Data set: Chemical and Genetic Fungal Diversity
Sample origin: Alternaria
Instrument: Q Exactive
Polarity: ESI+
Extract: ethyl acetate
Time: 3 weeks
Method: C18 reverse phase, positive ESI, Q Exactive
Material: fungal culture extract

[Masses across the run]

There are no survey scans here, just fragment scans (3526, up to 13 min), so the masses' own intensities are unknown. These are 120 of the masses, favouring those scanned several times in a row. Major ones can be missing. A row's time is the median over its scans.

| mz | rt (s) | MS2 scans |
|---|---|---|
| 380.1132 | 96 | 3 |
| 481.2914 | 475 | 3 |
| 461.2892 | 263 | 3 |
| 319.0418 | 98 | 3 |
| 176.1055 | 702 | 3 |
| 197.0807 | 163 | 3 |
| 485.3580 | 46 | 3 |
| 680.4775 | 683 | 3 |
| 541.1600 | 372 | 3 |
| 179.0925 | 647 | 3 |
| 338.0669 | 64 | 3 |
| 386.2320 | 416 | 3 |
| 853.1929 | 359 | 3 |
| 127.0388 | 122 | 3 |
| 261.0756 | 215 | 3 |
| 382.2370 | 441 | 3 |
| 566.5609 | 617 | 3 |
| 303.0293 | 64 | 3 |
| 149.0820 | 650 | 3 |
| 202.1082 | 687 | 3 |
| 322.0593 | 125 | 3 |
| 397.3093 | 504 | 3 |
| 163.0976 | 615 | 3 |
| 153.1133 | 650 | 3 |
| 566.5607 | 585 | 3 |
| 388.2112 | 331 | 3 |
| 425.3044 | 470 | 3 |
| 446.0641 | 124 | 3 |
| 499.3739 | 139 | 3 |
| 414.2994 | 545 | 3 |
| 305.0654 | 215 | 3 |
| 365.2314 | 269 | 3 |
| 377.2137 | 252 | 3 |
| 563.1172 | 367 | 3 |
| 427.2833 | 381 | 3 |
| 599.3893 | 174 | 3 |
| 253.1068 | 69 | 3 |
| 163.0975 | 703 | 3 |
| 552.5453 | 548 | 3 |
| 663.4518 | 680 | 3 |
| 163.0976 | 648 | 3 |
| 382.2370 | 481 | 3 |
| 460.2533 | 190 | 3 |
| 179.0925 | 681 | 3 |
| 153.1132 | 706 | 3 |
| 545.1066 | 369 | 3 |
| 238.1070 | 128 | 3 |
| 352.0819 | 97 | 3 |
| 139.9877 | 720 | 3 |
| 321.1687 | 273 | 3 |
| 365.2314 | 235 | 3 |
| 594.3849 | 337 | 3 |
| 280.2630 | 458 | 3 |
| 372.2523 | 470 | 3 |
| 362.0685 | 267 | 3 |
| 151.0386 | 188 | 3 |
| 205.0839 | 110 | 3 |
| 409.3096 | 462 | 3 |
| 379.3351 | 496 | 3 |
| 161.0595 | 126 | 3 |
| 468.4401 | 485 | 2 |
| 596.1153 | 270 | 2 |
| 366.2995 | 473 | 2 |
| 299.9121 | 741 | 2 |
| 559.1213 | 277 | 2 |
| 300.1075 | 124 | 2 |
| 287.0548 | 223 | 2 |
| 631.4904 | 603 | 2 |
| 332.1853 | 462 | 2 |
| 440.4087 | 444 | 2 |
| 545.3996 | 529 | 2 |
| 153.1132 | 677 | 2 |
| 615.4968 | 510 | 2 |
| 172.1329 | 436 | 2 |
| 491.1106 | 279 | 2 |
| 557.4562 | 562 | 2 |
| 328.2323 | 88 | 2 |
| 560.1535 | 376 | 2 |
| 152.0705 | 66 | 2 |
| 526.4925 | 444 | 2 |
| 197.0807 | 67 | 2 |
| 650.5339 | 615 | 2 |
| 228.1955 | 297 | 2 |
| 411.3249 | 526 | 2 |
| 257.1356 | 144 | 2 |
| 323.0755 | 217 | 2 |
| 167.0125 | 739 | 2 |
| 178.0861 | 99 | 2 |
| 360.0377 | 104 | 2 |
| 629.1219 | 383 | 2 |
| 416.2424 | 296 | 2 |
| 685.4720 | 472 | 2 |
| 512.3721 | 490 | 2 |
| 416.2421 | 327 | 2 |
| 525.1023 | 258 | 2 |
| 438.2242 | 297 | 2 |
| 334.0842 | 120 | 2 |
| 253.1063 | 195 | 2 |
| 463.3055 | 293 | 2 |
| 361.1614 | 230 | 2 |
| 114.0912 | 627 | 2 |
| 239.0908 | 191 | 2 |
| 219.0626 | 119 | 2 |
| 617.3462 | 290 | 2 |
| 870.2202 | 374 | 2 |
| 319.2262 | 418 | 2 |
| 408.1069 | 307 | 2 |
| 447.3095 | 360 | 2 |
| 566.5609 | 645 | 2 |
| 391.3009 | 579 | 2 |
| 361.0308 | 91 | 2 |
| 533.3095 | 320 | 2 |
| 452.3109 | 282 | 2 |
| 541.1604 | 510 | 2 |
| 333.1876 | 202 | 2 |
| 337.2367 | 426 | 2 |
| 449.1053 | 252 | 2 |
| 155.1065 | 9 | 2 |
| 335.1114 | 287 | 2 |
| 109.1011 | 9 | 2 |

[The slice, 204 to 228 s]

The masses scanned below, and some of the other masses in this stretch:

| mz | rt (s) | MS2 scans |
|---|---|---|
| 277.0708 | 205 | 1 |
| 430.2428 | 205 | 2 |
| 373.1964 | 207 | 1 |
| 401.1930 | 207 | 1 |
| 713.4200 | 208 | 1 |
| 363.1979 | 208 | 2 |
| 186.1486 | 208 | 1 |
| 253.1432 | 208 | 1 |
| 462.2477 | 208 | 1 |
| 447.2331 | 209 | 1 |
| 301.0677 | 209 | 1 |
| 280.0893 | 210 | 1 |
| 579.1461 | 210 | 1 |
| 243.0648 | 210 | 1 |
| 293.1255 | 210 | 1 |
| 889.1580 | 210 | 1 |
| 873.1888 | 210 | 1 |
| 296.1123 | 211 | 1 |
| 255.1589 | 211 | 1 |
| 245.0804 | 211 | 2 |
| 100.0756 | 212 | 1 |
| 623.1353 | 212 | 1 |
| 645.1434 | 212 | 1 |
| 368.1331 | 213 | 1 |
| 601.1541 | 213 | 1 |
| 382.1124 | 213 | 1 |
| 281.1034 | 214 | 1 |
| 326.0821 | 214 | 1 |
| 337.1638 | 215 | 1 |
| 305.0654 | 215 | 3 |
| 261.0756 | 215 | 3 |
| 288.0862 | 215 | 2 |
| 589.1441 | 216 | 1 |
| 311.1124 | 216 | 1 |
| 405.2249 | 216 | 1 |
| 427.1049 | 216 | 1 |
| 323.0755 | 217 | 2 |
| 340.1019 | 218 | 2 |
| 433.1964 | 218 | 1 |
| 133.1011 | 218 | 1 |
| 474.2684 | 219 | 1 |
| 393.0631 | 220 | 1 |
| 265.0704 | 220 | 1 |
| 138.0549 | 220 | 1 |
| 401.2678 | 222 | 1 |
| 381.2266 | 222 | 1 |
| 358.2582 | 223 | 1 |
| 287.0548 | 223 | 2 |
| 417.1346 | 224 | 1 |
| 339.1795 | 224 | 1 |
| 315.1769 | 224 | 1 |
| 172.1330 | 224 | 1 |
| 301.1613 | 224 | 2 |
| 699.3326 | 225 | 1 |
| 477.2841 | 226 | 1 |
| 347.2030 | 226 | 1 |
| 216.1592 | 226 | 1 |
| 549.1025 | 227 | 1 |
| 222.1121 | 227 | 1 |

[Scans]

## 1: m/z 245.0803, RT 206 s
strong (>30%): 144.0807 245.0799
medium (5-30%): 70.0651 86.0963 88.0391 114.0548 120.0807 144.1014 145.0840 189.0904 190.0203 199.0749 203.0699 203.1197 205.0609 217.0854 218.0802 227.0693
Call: Mass differences fit H2O to 227.0693, CO to 217.0854, C2H2O to 203.0699, CH2O2 to 199.0749. Small ions: 114.0548 C5H8NO2+, 88.0391 C3H6NO2+, 86.0963 C5H12N+, 70.0651 C4H8N+.

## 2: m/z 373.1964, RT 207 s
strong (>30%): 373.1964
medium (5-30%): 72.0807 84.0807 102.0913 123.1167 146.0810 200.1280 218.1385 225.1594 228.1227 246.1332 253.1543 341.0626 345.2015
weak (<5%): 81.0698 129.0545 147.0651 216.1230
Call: Composition C17H29N2O7+; not identified further.
Fragment ions: 72.0807 C4H10N+ | 81.0698 C6H9+ | 84.0807 C5H10N+ | 102.0913 C5H12NO+ | 123.1167 C9H15+ | 129.0545 C6H9O3+ | 146.0810 C6H12NO3+ | 147.0651 C6H11O4+ | 200.1280 C10H18NO3+ | 216.1230 C10H18NO4+ | 218.1385 C10H20NO4+ | 225.1594 C12H21N2O2+ | 228.1227 C11H18NO4+ | 246.1332 C11H20NO5+ | 253.1543 C13H21N2O3+ | 345.2015 C16H29N2O6+ (loss of CO) | 373.1964 C17H29N2O7+ (precursor)

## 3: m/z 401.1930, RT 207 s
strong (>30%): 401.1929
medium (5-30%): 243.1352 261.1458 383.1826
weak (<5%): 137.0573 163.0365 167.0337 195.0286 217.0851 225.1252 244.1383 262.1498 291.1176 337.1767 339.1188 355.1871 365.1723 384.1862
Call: Likely formula C21H30O6 ([M+Na]+, ion C21H30NaO6+).
Fragment ions: 137.0573 C6H10NaO2+ | 163.0365 C7H8NaO3+ | 167.0337 C8H7O4+ | 195.0286 C9H7O5+ | 217.0851 C13H13O3+ | 225.1252 C14H18NaO+ | 243.1352 C14H20NaO2+ | 261.1458 C14H22NaO3+ | 337.1767 C20H26NaO3+ (loss of CH2O2 + H2O) | 355.1871 C20H28NaO4+ (loss of CH2O2) | 383.1826 C21H28NaO5+ (loss of H2O) | 401.1929 C21H30NaO6+ (precursor)
Structure candidates for C21H30O6 [M+Na]+, most likely first: CC1CC(=O)C2=C(O1)OC1(C)CCC3(O)C(C)(C)C(O)CC(=O)C3(C)C1C2 0.07 | C=CC1(C)C2CC3=C(OC(C)CC3=O)OC2(C)CCC1(O)C(C)(C)C(=O)O 0.04 | CC1CC(=O)C2=C(O1)OC1(C)C(O)CC3C(C)(C)C(O)CC(=O)C3(C)C1C2 0.03 | other 0.86

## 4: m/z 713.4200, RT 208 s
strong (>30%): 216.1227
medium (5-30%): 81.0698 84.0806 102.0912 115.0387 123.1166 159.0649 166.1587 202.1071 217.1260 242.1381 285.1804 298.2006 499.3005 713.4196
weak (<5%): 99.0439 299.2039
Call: Best ion formula, uncertain: C36H61N2O12+.
Fragment ions: 81.0698 C6H9+ | 84.0806 C5H10N+ | 102.0912 C5H12NO+ | 115.0387 C5H7O3+ | 123.1166 C9H15+ | 159.0649 C7H11O4+ | 166.1587 C11H20N+ | 202.1071 C9H16NO4+ | 216.1227 C10H18NO4+ | 242.1381 C12H20NO4+ | 285.1804 C14H25N2O4+ | 298.2006 C16H28NO4+ | 499.3005 C25H43N2O8+ | 713.4196 C36H61N2O12+ (precursor)

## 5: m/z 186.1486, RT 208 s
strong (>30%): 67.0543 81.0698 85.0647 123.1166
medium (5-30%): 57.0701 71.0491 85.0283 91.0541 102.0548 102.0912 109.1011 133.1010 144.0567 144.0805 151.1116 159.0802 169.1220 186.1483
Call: Composition C10H20NO2+; not identified further.
Fragment ions: 57.0701 C4H9+ | 67.0543 C5H7+ | 71.0491 C4H7O+ | 81.0698 C6H9+ | 85.0283 C4H5O2+ | 85.0647 C5H9O+ | 91.0541 C7H7+ | 102.0548 C4H8NO2+ (loss of C6H12) | 102.0912 C5H12NO+ (loss of C5H8O) | 109.1011 C8H13+ (loss of C2H7NO2) | 123.1166 C9H15+ (loss of CH5NO2) | 133.1010 C10H13+ (loss of 2 H2O + NH3) | 151.1116 C10H15O+ (loss of H2O + NH3) | 169.1220 C10H17O2+ (loss of NH3) | 186.1483 C10H20NO2+ (precursor)

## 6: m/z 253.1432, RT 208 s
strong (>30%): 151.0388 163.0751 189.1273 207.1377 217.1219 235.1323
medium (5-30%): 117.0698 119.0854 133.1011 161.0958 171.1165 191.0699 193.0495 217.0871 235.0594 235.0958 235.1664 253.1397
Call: Likely formula C14H20O4 ([M+H]+, ion C14H21O4+).
Fragment ions: 117.0698 C9H9+ | 119.0854 C9H11+ | 133.1011 C10H13+ | 151.0388 C8H7O3+ | 161.0958 C11H13O+ (loss of C3H8O3) | 163.0751 C10H11O2+ (loss of C4H10O2) | 171.1165 C13H15+ | 189.1273 C13H17O+ (loss of CH2O2 + H2O) | 191.0699 C11H11O3+ | 207.1377 C13H19O2+ (loss of CH2O2) | 217.1219 C14H17O2+ (loss of 2 H2O) | 235.1323 C14H19O3+ (loss of H2O)

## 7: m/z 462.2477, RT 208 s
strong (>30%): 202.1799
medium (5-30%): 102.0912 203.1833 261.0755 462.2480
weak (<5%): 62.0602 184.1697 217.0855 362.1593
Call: Candidate ion formulas, none certain: C25H36NO7+, score 0.84. Under C25H36NO7+: fragment formulas: 362.1593 C19H24NO6+, 261.0755 C14H13O5+, 202.1799 C11H24NO2+.

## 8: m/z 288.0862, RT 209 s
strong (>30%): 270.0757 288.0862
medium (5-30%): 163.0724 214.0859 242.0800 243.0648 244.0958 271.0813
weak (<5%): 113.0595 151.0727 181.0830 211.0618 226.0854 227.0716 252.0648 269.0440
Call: Likely formula C15H13NO5 ([M+H]+, ion C15H14NO5+).
Fragment ions: 113.0595 C6H9O2+ | 214.0859 C13H12NO2+ (loss of C2H2O3) | 226.0854 C14H12NO2+ (loss of CH2O3) | 242.0800 C14H12NO3+ (loss of CH2O2) | 243.0648 C14H11O4+ (loss of CH3NO) | 244.0958 C14H14NO3+ (loss of CO2) | 270.0757 C15H12NO4+ (loss of H2O) | 288.0862 C15H14NO5+ (precursor)

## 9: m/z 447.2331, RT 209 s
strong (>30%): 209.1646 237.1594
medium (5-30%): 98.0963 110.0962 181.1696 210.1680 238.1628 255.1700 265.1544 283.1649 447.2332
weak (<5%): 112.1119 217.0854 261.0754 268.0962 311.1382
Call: Candidate ion formulas, none certain: C20H35N2O9+, score 0.76. Top candidate: [M+H]+ of C20H34N2O9. Under C20H35N2O9+: peaks explained: 283.1649 C14H23N2O4+, 265.1544 C14H21N2O3+, 255.1700 C13H23N2O3+, 237.1594 C13H21N2O2+, 209.1646 C12H21N2O+, 181.1696 C11H21N2+, 110.0962 C7H12N+, 98.0963 C6H12N+.

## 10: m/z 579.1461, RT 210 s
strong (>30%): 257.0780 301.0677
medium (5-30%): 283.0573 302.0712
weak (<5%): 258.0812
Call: Composition C28H28NaO12+; not identified further.
Fragment ions: 257.0780 C13H14NaO4+ | 283.0573 C14H12NaO5+ | 301.0677 C14H14NaO6+

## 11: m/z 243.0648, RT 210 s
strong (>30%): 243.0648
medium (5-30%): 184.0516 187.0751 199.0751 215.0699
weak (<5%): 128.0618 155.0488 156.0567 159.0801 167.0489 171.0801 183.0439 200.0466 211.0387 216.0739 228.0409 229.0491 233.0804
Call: Composition C14H11O4+; not identified further.
Fragment ions: 155.0488 C11H7O+ (loss of C3H4O3) | 159.0801 C11H11O+ (loss of C3O3) | 167.0489 C12H7O+ (loss of C2H4O3) | 171.0801 C12H11O+ (loss of C2O3) | 183.0439 C12H7O2+ (loss of C2H4O2) | 184.0516 C12H8O2+• | 187.0751 C12H11O2+ (loss of C2O2) | 199.0751 C13H11O2+ (loss of CO2) | 200.0466 C12H8O3+• | 211.0387 C13H7O3+ (loss of CH4O) | 215.0699 C13H11O3+ (loss of CO) | 229.0491 C13H9O4+ (loss of CH2) | 243.0648 C14H11O4+ (precursor)

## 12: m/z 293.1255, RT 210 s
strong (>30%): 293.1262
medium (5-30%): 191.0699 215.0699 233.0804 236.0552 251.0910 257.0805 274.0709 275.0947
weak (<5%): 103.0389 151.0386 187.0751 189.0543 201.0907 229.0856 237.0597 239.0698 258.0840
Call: Likely Quinolactacin A, CCC(C)C1N=C(O)c2c1n(C)c1ccccc1c2=O or a close isomer (C16H18N2O2, [M+Na]+).
Fragment ions: 187.0751 C12H11O2+ | 191.0699 C12H10NNa+• | 201.0907 C13H13O2+ (loss of C3H5N2Na) | 233.0804 C14H12NNaO+• | 236.0552 C12H9N2NaO2+• | 251.0910 C14H14NNaO2+• | 293.1262 C16H18N2NaO2+ (precursor)
Structure candidates for C16H18N2O2 [M+Na]+, most likely first: Quinolactacin A, CCC(C)C1N=C(O)c2c1n(C)c1ccccc1c2=O 0.37 | Quinolactacin E, CC(C)CC1NC(=O)c2c1n(C)c1ccccc1c2=O 0.07 | other 0.56

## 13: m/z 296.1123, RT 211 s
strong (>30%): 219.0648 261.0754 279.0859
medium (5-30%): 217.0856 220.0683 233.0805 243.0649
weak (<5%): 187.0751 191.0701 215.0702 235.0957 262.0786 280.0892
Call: Likely formula C14H14O6 ([M+NH4]+, ion C14H18NO6+).
Fragment ions: 217.0856 C13H13O3+ (loss of CH5NO3) | 219.0648 C12H11O4+ (loss of C2H7NO2) | 233.0805 C13H13O4+ (loss of CH5NO2) | 243.0649 C14H11O4+ (loss of 2 H2O + NH3) | 261.0754 C14H13O5+ (loss of H2O + NH3) | 279.0859 C14H15O6+ (loss of NH3)

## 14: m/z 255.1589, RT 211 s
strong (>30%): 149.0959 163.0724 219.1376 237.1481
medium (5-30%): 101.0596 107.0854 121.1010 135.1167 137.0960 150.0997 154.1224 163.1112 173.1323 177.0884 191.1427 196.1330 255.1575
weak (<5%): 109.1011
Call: Likely formula C14H22O4 ([M+H]+, ion C14H23O4+).
Fragment ions: 101.0596 C5H9O2+ | 107.0854 C8H11+ | 109.1011 C8H13+ | 121.1010 C9H13+ | 135.1167 C10H15+ | 137.0960 C9H13O+ | 149.0959 C10H13O+ | 163.1112 C11H15O+ (loss of C3H8O3) | 173.1323 C13H17+ | 191.1427 C13H19O+ (loss of CH2O2 + H2O) | 219.1376 C14H19O2+ (loss of 2 H2O) | 237.1481 C14H21O3+ (loss of H2O) | 255.1575 C14H23O4+ (precursor)

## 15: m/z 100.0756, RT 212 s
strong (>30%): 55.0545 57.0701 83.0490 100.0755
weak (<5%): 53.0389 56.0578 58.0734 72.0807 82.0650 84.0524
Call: Composition C5H10NO+; not identified further.
Fragment ions: 55.0545 C4H7+ (loss of CH3NO) | 57.0701 C4H9+ (loss of HNCO) | 72.0807 C4H10N+ (loss of CO) | 83.0490 C5H7O+ (loss of NH3) | 100.0755 C5H10NO+ (precursor)

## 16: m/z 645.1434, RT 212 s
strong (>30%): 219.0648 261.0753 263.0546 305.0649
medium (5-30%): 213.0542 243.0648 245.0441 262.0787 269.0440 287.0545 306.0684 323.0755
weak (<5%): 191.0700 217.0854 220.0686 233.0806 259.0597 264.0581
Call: Composition C30H29O16+; not identified further.
Fragment ions: 191.0700 C11H11O3+ | 213.0542 C13H9O3+ | 219.0648 C12H11O4+ | 243.0648 C14H11O4+ | 245.0441 C13H9O5+ | 261.0753 C14H13O5+ | 263.0546 C13H11O6+ | 269.0440 C15H9O5+ | 287.0545 C15H11O6+ | 305.0649 C15H13O7+ | 323.0755 C15H15O8+

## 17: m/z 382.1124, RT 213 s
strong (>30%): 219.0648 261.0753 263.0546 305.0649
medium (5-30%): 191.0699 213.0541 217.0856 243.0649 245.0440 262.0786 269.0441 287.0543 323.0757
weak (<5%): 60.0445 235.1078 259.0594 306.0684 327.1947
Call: Likely formula C17H16O9 ([M+NH4]+, ion C17H20NO9+).
Fragment ions: 191.0699 C11H11O3+ | 213.0541 C13H9O3+ | 217.0856 C13H13O3+ | 219.0648 C12H11O4+ | 243.0649 C14H11O4+ | 245.0440 C13H9O5+ | 259.0594 C14H11O5+ | 261.0753 C14H13O5+ | 263.0546 C13H11O6+ | 269.0441 C15H9O5+ | 287.0543 C15H11O6+ | 305.0649 C15H13O7+ (loss of C2H7NO2) | 323.0757 C15H15O8+ (loss of C2H5NO)

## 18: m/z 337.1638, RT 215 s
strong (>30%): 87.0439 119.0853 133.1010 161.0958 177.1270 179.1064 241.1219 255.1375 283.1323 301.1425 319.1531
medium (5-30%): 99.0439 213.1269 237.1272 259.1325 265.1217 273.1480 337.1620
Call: Likely formula C18H24O6 ([M+H]+, ion C18H25O6+).
Fragment ions: 87.0439 C4H7O2+ | 99.0439 C5H7O2+ | 119.0853 C9H11+ | 133.1010 C10H13+ | 161.0958 C11H13O+ | 177.1270 C12H17O+ | 179.1064 C11H15O2+ | 213.1269 C15H17O+ | 237.1272 C17H17O+ | 241.1219 C16H17O2+ | 255.1375 C17H19O2+ | 259.1325 C16H19O3+ (loss of C2H6O3) | 265.1217 C18H17O2+ | 273.1480 C17H21O3+ (loss of CH2O2 + H2O) | 283.1323 C18H19O3+ (loss of 3 H2O) | 301.1425 C18H21O4+ (loss of 2 H2O) | 319.1531 C18H23O5+ (loss of H2O) | 337.1620 C18H25O6+ (precursor)

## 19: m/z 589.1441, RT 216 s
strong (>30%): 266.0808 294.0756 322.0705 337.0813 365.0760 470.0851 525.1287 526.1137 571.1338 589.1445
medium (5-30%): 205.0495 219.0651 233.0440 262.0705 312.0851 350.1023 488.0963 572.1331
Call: Best ion formula, uncertain: C31H24ClF2N4O4+.
Fragment ions: 262.0705 C10H15ClN2O4+• | 266.0808 C16H12NO3+ | 294.0756 C17H12NO4+ | 312.0851 C15H12N4O4+• | 322.0705 C15H15ClN2O4+• | 337.0813 C24H11F2+ | 350.1023 C17H19ClN2O4+• | 525.1287 C30H20ClF2N4O+ (loss of CH2O2 + H2O) | 526.1137 C30H19ClF2N3O2+ (loss of CH5NO2) | 571.1338 C31H22ClF2N4O3+ (loss of H2O) | 589.1445 C31H24ClF2N4O4+ (precursor)

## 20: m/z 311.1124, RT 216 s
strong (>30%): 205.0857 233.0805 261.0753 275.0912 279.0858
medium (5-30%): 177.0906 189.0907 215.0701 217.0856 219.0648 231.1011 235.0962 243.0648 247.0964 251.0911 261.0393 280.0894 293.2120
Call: Composition C15H19O7+; not identified further.
Fragment ions: 177.0906 C11H13O2+ | 189.0907 C12H13O2+ | 205.0857 C12H13O3+ | 215.0701 C13H11O3+ | 217.0856 C13H13O3+ (loss of C2H6O4) | 219.0648 C12H11O4+ (loss of C3H8O3) | 231.1011 C14H15O3+ (loss of CH4O4) | 233.0805 C13H13O4+ (loss of C2H6O3) | 235.0962 C13H15O4+ (loss of C2H4O3) | 243.0648 C14H11O4+ | 247.0964 C14H15O4+ (loss of CH2O2 + H2O) | 251.0911 C13H15O5+ (loss of C2H4O2) | 261.0753 C14H13O5+ | 275.0912 C15H15O5+ (loss of 2 H2O) | 279.0858 C14H15O6+ (loss of CH4O)

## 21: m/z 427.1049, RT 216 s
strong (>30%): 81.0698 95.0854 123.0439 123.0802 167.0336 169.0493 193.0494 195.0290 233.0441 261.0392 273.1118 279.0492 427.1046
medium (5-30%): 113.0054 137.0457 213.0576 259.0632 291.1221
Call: Composition C19H23O9S+; not identified further.
Fragment ions: 81.0698 C6H9+ | 95.0854 C7H11+ | 113.0054 C5H5OS+ | 123.0439 C7H7O2+ | 123.0802 C8H11O+ | 167.0336 C8H7O4+ | 169.0493 C8H9O4+ | 193.0494 C10H9O4+ | 195.0290 C9H7O5+ | 213.0576 C10H13O3S+ | 233.0441 C12H9O5+ | 259.0632 C11H15O5S+ | 261.0392 C13H9O6+ | 273.1118 C16H17O4+ | 279.0492 C13H11O7+ | 291.1221 C16H19O5+ | 427.1046 C19H23O9S+ (precursor)

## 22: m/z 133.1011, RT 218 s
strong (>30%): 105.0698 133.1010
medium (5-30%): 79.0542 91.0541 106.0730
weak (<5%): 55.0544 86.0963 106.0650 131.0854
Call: Composition C10H13+; not identified further.
Fragment ions: 79.0542 C6H7+ (loss of C4H6) | 91.0541 C7H7+ (loss of C3H6) | 105.0698 C8H9+ (loss of C2H4) | 133.1010 C10H13+ (precursor)

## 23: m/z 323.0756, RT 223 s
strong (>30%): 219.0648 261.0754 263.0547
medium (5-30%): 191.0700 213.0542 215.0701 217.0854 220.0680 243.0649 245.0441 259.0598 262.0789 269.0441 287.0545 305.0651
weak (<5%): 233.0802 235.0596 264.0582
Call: Likely formula C15H14O8 ([M+H]+, ion C15H15O8+).
Fragment ions: 191.0700 C11H11O3+ | 213.0542 C13H9O3+ | 215.0701 C13H11O3+ | 217.0854 C13H13O3+ | 219.0648 C12H11O4+ | 233.0802 C13H13O4+ (loss of C2H2O4) | 235.0596 C12H11O5+ (loss of C3H4O3) | 243.0649 C14H11O4+ (loss of CH4O4) | 245.0441 C13H9O5+ (loss of C2H6O3) | 259.0598 C14H11O5+ (loss of CH2O2 + H2O) | 261.0754 C14H13O5+ (loss of CH2O3) | 263.0547 C13H11O6+ (loss of C2H4O2) | 269.0441 C15H9O5+ (loss of 3 H2O) | 287.0545 C15H11O6+ (loss of 2 H2O) | 305.0651 C15H13O7+ (loss of H2O)
Structure candidates for C15H14O8 [M+H]+, most likely first: COc1cc(O)c(C(=O)O)c(C2=CC(=O)OC2(C)CC(=O)O)c1 0.32 | COc1cc(O)c2c(c1)C1(CC(=O)O)OC(=O)CC1(C)OC2=O 0.08 | COc1cc(O)c2c(c1)C(=CC(=O)O)C(C)(CC(=O)O)OC2=O 0.06 | other 0.54

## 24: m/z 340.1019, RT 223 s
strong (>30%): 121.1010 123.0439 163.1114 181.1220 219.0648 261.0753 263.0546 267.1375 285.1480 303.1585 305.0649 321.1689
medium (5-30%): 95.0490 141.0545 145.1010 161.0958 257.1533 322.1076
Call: Appears at about the same time as scan 23, and together they fit one molecule, C15H14O8, as [M+H]+ there and [M+NH4]+ here. So this ion is probably C15H18NO8+.
Fragment ions: 95.0490 C6H7O+ | 121.1010 C9H13+ | 123.0439 C7H7O2+ | 141.0545 C7H9O3+ | 145.1010 C11H13+ | 161.0958 C11H13O+ | 163.1114 C11H15O+ | 219.0648 C12H11O4+ | 261.0753 C14H13O5+ (loss of CH5NO3) | 263.0546 C13H11O6+ (loss of C2H7NO2) | 305.0649 C15H13O7+ (loss of H2O + NH3)

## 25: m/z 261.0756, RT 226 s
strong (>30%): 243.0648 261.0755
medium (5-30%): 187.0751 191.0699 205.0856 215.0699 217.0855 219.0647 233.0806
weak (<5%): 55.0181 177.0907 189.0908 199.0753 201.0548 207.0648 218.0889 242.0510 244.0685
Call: This mass peaks at the same time as that of scan 13, and the two masses fit one molecule, C14H14O6, as [M+NH4]+ there and [M+H-H2O]+ here. So this ion is probably C14H13O5+.
Fragment ions: 55.0181 C3H3O+ | 177.0907 C11H13O2+ (loss of C3O3) | 187.0751 C12H11O2+ (loss of C2H2O3) | 189.0908 C12H13O2+ (loss of C2O3) | 191.0699 C11H11O3+ (loss of C3H2O2) | 199.0753 C13H11O2+ (loss of CH2O3) | 201.0548 C12H9O3+ (loss of C2H4O2) | 205.0856 C12H13O3+ (loss of C2O2) | 207.0648 C11H11O4+ (loss of C3H2O) | 215.0699 C13H11O3+ (loss of CH2O2) | 217.0855 C13H13O3+ (loss of CO2) | 219.0647 C12H11O4+ (loss of C2H2O) | 233.0806 C13H13O4+ (loss of CO) | 243.0648 C14H11O4+ (loss of H2O) | 261.0755 C14H13O5+ (precursor)

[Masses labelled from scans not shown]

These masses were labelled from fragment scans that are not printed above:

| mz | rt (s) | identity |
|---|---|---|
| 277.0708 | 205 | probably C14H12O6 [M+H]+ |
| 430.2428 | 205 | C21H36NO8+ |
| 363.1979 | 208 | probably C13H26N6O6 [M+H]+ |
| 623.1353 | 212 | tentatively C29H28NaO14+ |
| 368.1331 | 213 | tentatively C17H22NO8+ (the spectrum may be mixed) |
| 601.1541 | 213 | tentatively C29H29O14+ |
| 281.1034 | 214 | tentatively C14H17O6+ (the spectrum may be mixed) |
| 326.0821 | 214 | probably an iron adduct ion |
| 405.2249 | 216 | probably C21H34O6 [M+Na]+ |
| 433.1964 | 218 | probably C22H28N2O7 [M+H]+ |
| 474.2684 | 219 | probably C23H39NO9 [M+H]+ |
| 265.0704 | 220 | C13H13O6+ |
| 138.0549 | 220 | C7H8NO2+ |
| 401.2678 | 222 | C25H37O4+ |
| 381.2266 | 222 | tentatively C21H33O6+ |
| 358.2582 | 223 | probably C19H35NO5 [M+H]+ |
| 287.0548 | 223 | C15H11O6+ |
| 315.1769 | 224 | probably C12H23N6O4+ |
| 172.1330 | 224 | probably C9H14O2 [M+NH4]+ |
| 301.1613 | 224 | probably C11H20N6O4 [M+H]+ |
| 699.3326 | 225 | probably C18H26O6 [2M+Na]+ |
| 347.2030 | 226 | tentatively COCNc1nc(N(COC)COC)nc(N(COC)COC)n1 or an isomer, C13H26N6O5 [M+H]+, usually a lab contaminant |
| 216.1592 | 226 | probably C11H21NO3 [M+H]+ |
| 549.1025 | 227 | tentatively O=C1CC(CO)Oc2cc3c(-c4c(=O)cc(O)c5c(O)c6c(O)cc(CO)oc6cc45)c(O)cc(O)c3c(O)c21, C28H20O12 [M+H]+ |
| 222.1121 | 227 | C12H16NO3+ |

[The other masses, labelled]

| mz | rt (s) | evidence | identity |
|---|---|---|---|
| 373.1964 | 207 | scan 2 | C17H29N2O7+ |
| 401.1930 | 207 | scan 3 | probably C21H30O6 [M+Na]+ |
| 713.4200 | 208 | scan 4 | tentatively C36H61N2O12+ |
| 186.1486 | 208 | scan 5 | C10H20NO2+ |
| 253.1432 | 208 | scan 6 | probably C14H20O4 [M+H]+ |
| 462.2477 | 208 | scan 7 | no label |
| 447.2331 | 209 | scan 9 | no label |
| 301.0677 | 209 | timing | probably [M+Na]+ of the molecule that gives 296.1123 (C14H14O6) |
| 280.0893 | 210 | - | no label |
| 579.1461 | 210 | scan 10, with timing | probably [2M+Na]+ of the molecule that gives 296.1123 (C14H14O6) |
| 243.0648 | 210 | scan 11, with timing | probably [M+H-2H2O]+ of the molecule that gives 296.1123 (C14H14O6) |
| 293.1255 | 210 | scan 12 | likely Quinolactacin A or an isomer, C16H18N2O2 [M+Na]+ |
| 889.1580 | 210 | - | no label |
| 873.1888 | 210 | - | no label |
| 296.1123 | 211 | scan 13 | probably C14H14O6 [M+NH4]+ |
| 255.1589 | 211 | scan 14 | probably C14H22O4 [M+H]+ |
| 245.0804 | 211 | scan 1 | no label |
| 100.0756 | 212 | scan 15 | C5H10NO+ |
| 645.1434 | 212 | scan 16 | C30H29O16+ |
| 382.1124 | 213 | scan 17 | probably C17H16O9 [M+NH4]+ |
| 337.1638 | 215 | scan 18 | probably C18H24O6 [M+H]+ |
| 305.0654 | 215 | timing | probably [M+H-H2O]+ of the molecule that gives 323.0755 (C15H14O8) |
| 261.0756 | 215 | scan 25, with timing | probably [M+H-H2O]+ of the molecule that gives 296.1123 (C14H14O6) |
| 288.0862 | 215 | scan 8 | probably C15H13NO5 [M+H]+ |
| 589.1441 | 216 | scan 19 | tentatively C31H24ClF2N4O4+ |
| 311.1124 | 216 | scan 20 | C15H19O7+ |
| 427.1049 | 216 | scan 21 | C19H23O9S+ |
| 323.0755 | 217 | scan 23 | probably C15H14O8 [M+H]+ |
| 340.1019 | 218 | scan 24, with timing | probably [M+NH4]+ of the molecule that gives 323.0755 (C15H14O8) |
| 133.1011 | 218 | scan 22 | C10H13+ |
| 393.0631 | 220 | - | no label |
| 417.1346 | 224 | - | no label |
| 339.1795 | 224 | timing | probably [M+H]+ of the molecule that gives 699.3326 (C18H26O6) |
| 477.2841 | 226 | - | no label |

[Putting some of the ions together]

- At 211 s, 5 masses probably come from one molecule, C14H14O6: 296.1123 [M+NH4]+, 301.0677 [M+Na]+, 261.0756 [M+H-H2O]+, 243.0648 [M+H-2H2O]+ and 579.1461 [2M+Na]+.
- At 217 s, 3 masses probably come from one molecule, C15H14O8: 323.0755 [M+H]+, 340.1019 [M+NH4]+ and 305.0654 [M+H-H2O]+.
- At 225 s, 2 masses probably come from one molecule, C18H26O6: 699.3326 [2M+Na]+ and 339.1795 [M+H]+.